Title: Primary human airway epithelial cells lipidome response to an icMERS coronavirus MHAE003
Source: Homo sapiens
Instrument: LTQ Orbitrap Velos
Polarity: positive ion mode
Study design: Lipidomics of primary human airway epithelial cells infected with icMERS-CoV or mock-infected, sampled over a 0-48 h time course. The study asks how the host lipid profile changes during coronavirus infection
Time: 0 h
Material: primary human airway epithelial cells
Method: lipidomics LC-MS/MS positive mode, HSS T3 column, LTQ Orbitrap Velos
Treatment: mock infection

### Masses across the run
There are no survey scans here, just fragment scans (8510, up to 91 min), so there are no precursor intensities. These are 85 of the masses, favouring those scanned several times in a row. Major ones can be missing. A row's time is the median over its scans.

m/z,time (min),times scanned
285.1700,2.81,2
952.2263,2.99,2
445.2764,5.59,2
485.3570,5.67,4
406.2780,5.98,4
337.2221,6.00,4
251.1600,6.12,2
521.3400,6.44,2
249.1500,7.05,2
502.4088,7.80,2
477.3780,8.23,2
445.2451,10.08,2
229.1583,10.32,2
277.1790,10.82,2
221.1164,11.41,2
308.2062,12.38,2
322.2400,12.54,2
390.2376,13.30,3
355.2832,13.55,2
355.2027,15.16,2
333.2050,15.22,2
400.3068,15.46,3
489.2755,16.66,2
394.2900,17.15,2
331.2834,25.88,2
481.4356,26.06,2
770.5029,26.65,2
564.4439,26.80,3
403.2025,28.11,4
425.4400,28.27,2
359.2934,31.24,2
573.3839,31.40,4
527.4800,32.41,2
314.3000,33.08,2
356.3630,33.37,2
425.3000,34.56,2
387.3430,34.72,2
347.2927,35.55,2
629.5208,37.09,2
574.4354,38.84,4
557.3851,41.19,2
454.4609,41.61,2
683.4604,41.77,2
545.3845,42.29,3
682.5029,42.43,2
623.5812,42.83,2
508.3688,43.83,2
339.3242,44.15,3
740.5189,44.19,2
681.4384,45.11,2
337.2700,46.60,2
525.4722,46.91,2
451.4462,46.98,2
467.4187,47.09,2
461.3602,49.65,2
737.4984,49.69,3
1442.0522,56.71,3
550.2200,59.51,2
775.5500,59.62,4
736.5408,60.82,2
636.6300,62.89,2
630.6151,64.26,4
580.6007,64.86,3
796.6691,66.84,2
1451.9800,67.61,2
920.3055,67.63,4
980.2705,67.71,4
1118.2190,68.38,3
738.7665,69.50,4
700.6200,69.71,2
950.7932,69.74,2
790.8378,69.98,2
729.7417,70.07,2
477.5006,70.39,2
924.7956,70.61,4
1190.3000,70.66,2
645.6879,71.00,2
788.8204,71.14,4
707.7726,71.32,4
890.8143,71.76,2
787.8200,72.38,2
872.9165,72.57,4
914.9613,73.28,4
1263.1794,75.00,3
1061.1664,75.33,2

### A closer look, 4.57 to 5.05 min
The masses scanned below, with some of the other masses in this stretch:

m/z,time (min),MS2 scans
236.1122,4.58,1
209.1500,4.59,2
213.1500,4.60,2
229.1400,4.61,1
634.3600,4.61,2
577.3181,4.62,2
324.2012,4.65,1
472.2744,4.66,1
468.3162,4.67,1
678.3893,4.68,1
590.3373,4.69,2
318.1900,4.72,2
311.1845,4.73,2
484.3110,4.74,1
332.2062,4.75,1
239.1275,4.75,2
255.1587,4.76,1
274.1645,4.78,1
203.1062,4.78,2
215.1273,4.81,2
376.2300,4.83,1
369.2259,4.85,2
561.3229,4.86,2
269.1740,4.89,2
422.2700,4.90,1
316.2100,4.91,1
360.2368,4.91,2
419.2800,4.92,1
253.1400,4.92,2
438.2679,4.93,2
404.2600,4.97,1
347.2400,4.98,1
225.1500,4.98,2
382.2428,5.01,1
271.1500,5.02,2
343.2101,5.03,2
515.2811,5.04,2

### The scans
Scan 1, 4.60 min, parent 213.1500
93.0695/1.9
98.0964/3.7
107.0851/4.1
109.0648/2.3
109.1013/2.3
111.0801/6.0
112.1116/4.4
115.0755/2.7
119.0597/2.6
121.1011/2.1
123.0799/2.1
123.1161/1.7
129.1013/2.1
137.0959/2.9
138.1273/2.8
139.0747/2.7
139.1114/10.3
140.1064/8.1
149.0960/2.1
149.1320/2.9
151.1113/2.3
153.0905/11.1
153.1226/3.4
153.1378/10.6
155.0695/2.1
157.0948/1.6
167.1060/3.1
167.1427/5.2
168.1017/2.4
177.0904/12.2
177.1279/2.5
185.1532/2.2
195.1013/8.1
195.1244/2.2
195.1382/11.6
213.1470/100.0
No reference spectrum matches. Formula: undetermined. Small ions: 149.1320 C11H17+, 138.1273 C9H16N+, 121.1011 C9H13+, 109.1013 C8H13+, 107.0851 C8H11+, 93.0695 C7H9+.

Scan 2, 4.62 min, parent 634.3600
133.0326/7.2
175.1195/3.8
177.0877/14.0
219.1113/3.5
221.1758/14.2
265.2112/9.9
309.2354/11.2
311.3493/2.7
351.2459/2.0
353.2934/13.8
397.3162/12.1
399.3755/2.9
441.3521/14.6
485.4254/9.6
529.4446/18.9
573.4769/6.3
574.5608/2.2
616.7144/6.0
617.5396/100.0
The ion is C27H56NO15+. This scan alone may not settle the call. Some main peaks are unassigned, so the spectrum may be mixed.

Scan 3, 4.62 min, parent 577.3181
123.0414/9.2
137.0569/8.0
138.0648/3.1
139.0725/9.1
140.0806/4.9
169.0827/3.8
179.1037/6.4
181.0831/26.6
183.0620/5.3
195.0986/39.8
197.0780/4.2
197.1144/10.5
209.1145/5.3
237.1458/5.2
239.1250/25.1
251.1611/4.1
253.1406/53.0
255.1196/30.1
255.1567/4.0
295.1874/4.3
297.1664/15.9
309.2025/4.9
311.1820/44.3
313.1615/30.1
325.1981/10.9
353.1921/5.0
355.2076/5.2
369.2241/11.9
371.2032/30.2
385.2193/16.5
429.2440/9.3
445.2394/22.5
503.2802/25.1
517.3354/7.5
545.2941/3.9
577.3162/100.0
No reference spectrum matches. Candidate ion formulas, none certain: C26H50NaO12+, score 0.13.

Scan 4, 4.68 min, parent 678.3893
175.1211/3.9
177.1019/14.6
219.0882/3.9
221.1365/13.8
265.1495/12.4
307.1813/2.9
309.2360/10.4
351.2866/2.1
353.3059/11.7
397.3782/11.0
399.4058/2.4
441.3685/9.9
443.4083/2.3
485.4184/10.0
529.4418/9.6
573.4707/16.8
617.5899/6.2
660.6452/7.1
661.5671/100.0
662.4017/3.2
The ion is C29H60NO16+. This scan alone may not settle the call. Some main peaks are unassigned, so the spectrum may be mixed.

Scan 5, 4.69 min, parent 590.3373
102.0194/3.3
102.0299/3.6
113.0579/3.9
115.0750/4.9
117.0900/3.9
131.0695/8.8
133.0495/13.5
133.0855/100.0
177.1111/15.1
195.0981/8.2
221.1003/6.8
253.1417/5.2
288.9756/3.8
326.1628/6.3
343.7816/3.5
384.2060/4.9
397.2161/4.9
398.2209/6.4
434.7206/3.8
Ion C25H52NO14+, likely [M+NH4]+ of C25H48O14; structure open. Estimated probability 0.92.
Possible structures (probability):
C=COCCOCCOCCOCCOCCOCCOCCOCCOCCOCCOCCOC(=O)O as [M+NH4]+ (in silico): 0.07
NCCOCCOCCOCCOCCOCCOCCOCCOCCOCCOCCOCCOC(=O)O as [M+H]+: 0.06
C=COC(=O)OCCOCCOCCOCCOCCOCCOCCOCCOCCOCCOCCO as [M+NH4]+ (in silico): 0.04
something else: 0.83
Annotated peaks:
115.0750: C6H11O2+
131.0695: C6H11O3+
133.0495: C5H9O4+
133.0855: C6H13O3+
177.1111: C8H17O4+
221.1003: C9H17O6+
253.1417: C14H21O4+

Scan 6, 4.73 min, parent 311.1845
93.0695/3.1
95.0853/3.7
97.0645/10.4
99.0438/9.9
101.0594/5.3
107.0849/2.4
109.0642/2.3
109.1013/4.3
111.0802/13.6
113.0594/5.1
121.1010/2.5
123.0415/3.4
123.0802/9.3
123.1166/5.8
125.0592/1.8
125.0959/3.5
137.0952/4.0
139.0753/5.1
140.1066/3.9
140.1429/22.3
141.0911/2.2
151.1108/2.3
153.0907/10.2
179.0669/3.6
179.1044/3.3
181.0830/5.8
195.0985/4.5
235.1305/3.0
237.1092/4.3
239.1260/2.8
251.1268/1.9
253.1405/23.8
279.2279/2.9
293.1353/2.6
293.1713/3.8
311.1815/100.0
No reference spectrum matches. Formula: undetermined. Small ions: 141.0911 C8H13O2+, 140.1429 C9H18N+, 123.1166 C9H15+, 121.1010 C9H13+, 109.1013 C8H13+, 107.0849 C8H11+, 95.0853 C7H11+, 93.0695 C7H9+.

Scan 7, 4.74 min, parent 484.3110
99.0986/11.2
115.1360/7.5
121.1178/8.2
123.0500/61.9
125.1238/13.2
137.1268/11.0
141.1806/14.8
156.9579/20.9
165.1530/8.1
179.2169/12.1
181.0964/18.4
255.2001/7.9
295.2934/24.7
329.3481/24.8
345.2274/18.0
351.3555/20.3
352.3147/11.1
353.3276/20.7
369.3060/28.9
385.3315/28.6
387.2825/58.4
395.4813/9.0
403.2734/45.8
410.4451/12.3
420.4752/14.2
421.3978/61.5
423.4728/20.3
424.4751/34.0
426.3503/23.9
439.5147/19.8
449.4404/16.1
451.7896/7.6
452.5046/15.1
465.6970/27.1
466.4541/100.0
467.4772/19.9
Best ion formula, uncertain: C22H46NO10+. This scan alone may not settle the call. Some main peaks are unassigned, so the spectrum may be mixed.

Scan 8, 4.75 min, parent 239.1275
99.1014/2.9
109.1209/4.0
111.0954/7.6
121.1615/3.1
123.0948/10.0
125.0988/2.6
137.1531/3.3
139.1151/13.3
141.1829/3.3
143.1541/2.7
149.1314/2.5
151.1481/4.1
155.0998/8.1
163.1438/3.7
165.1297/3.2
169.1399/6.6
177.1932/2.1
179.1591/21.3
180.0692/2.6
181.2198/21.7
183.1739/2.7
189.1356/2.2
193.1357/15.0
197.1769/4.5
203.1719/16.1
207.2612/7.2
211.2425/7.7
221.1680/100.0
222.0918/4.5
The ion is C13H19O4+. This scan alone may not settle the call. Some main peaks are unassigned, so the spectrum may be mixed.

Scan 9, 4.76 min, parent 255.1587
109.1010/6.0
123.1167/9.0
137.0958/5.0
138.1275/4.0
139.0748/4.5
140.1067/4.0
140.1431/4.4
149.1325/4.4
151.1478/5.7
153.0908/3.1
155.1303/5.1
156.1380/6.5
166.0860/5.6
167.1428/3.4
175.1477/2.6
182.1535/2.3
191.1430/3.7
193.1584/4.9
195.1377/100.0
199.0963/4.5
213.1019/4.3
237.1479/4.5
Ion C14H23O4+, likely [M+H]+ of C14H22O4; structure open. Estimated probability 0.88.
Annotated peaks:
109.1010: C8H13+
123.1167: C9H15+
137.0958: C9H13O+
139.0748: C8H11O2+
149.1325: C11H17+
151.1478: C11H19+
193.1584: C13H21O+
195.1377: C12H19O2+
199.0963: C10H15O4+
237.1479: C14H21O3+

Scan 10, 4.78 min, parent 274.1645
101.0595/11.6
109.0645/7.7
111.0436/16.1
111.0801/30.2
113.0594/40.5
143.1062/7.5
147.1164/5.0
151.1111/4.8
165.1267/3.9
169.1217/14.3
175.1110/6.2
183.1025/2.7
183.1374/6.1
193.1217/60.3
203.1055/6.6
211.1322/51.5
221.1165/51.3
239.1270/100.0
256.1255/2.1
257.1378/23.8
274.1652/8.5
The ion is C13H24NO5+. Estimated probability 1.00.
Annotated peaks:
101.0595: C5H9O2+
109.0645: C7H9O+
111.0436: C6H7O2+
111.0801: C7H11O+
113.0594: C6H9O2+
143.1062: C8H15O2+
147.1164: C11H15+
151.1111: C10H15O+
169.1217: C10H17O2+
175.1110: C12H15O+
183.1374: C11H19O2+
193.1217: C12H17O2+
203.1055: C13H15O2+
211.1322: C12H19O3+
221.1165: C13H17O3+
239.1270: C13H19O4+
257.1378: C13H21O5+
274.1652: C13H24NO5+ precursor

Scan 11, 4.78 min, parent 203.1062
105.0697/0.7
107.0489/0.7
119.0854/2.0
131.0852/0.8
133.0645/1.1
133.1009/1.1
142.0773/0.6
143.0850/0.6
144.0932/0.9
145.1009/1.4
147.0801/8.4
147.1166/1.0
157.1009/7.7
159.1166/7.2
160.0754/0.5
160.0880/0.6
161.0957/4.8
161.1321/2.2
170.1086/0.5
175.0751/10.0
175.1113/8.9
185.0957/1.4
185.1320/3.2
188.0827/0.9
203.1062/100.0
The ion is C13H15O2+. Estimated probability 0.99.
Annotated peaks:
105.0697: C8H9+
107.0489: C7H7O+
119.0854: C9H11+
131.0852: C10H11+
133.0645: C9H9O+
133.1009: C10H13+
143.0850: C11H11+
145.1009: C11H13+
147.0801: C10H11O+
147.1166: C11H15+
157.1009: C12H13+
159.1166: C12H15+
161.0957: C11H13O+
175.0751: C11H11O2+
175.1113: C12H15O+
185.0957: C13H13O+
203.1062: C13H15O2+ precursor

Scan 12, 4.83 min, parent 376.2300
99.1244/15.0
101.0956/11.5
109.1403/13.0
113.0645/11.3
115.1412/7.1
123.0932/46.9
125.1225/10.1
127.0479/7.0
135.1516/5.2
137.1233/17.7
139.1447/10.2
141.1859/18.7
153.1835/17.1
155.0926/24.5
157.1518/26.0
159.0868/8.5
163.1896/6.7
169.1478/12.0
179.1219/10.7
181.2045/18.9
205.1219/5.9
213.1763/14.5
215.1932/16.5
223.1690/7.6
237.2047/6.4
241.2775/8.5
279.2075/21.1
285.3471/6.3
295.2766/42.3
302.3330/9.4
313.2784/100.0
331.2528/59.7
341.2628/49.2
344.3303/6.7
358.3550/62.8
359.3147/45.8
Best ion formula, uncertain: C18H34NO7+. This scan alone may not settle the call. Some main peaks are unassigned, so the spectrum may be mixed.

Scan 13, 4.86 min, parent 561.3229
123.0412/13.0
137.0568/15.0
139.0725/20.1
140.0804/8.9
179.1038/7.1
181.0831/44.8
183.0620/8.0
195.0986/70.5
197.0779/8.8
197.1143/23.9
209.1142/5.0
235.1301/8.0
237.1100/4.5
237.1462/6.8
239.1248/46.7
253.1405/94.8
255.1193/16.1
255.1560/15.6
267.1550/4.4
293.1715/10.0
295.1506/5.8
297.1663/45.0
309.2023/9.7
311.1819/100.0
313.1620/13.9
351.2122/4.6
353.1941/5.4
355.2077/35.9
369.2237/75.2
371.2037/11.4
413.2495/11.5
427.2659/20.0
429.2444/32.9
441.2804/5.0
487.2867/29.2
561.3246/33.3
Best ion formula, uncertain: C26H50NaO11+. Estimated probability 0.59.
Annotated peaks:
123.0412: C5H8NaO2+
137.0568: C6H10NaO2+
139.0725: C6H12NaO2+
179.1038: C9H16NaO2+
181.0831: C8H14NaO3+
183.0620: C7H12NaO4+
195.0986: C9H16NaO3+
197.0779: C8H14NaO4+
197.1143: C9H18NaO3+
209.1142: C10H18NaO3+
235.1301: C12H20NaO3+
237.1462: C12H22NaO3+
239.1248: C11H20NaO4+
253.1405: C12H22NaO4+
255.1193: C11H20NaO5+
255.1560: C12H24NaO4+
267.1550: C13H24NaO4+
293.1715: C15H26NaO4+
295.1506: C14H24NaO5+
297.1663: C14H26NaO5+
309.2023: C16H30NaO4+
311.1819: C15H28NaO5+
313.1620: C14H26NaO6+
351.2122: C18H32NaO5+
353.1941: C17H30NaO6+
355.2077: C17H32NaO6+
369.2237: C18H34NaO6+
371.2037: C17H32NaO7+
413.2495: C20H38NaO7+
429.2444: C20H38NaO8+
441.2804: C22H42NaO7+
561.3246: C26H50NaO11+ precursor

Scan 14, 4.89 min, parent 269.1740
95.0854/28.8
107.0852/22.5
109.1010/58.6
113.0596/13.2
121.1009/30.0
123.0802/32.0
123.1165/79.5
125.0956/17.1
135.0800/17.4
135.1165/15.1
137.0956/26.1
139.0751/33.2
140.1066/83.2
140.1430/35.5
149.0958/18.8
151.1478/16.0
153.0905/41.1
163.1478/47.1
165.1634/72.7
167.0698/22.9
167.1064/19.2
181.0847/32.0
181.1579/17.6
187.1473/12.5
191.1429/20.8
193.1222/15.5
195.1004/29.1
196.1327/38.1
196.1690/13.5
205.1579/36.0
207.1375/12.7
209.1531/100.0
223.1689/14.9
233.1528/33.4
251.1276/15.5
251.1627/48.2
The ion is C15H25O4+. Estimated probability 0.99.
Annotated peaks:
95.0854: C7H11+
107.0852: C8H11+
109.1010: C8H13+
113.0596: C6H9O2+
121.1009: C9H13+
123.0802: C8H11O+
123.1165: C9H15+
125.0956: C8H13O+
135.0800: C9H11O+
135.1165: C10H15+
137.0956: C9H13O+
139.0751: C8H11O2+
149.0958: C10H13O+
151.1478: C11H19+
153.0905: C9H13O2+
163.1478: C12H19+
165.1634: C12H21+
167.0698: C9H11O3+
167.1064: C10H15O2+
181.0847: C10H13O3+
181.1579: C12H21O+
187.1473: C14H19+
191.1429: C13H19O+
193.1222: C12H17O2+
195.1004: C11H15O3+
205.1579: C14H21O+
207.1375: C13H19O2+
209.1531: C13H21O2+
223.1689: C14H23O2+
233.1528: C15H21O2+
251.1627: C15H23O3+

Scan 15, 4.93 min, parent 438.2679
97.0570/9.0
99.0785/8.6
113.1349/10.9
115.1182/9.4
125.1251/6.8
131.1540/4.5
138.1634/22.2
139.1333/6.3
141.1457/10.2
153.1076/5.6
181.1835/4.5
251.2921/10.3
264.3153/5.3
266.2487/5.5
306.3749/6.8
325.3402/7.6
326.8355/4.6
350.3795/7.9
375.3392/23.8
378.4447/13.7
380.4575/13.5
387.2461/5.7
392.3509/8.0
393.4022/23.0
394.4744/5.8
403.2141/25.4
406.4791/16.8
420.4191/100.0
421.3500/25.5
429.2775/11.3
Best ion formula, uncertain: C20H40NO9+. This scan alone may not settle the call. Some main peaks are unassigned, so the spectrum may be mixed.

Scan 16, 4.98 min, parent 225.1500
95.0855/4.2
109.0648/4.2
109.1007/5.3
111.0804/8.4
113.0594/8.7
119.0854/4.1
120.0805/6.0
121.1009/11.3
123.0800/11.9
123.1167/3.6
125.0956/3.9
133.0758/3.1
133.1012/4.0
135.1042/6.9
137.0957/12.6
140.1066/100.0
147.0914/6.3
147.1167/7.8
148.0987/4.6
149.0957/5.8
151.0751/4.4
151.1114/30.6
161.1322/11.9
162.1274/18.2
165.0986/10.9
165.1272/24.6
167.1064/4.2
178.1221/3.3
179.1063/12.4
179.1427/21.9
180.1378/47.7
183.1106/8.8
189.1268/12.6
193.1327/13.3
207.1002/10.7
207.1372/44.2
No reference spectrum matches. Formula: undetermined. Small ions: 162.1274 C11H16N+, 161.1322 C12H17+, 147.1167 C11H15+, 121.1009 C9H13+, 109.1007 C8H13+.

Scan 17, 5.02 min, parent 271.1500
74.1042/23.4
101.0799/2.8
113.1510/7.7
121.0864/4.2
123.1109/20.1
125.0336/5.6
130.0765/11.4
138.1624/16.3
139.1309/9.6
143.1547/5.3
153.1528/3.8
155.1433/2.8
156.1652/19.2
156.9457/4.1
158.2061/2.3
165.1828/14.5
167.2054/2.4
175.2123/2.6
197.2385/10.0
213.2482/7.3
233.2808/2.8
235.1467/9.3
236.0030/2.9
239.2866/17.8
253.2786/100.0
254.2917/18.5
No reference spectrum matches. Formula: undetermined.

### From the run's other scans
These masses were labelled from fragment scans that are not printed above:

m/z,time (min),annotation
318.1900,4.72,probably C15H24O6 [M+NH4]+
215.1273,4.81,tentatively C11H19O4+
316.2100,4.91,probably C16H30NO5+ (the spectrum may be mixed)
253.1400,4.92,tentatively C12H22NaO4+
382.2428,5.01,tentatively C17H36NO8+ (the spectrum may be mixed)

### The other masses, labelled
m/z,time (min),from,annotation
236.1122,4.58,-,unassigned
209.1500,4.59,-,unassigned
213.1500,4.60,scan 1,unassigned
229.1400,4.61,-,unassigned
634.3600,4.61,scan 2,probably C27H56NO15+ (the spectrum may be mixed)
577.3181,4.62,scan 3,unassigned
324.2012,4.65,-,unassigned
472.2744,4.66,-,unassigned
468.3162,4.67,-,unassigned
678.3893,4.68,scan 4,probably C29H60NO16+ (the spectrum may be mixed)
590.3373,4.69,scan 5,probably C25H48O14 [M+NH4]+
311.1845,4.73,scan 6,unassigned
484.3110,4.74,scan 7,tentatively C22H46NO10+ (the spectrum may be mixed)
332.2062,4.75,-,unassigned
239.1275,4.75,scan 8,probably C13H19O4+ (the spectrum may be mixed)
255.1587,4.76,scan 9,probably C14H22O4 [M+H]+
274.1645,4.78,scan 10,C13H24NO5+
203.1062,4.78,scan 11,C13H15O2+
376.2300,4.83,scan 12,tentatively C18H34NO7+ (the spectrum may be mixed)
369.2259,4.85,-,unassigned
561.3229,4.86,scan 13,tentatively C26H50NaO11+
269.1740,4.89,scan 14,C15H25O4+
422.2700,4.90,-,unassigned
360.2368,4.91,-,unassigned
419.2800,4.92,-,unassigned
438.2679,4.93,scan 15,tentatively C20H40NO9+ (the spectrum may be mixed)
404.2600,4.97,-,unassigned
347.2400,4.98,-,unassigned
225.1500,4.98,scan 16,unassigned
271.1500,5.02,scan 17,unassigned
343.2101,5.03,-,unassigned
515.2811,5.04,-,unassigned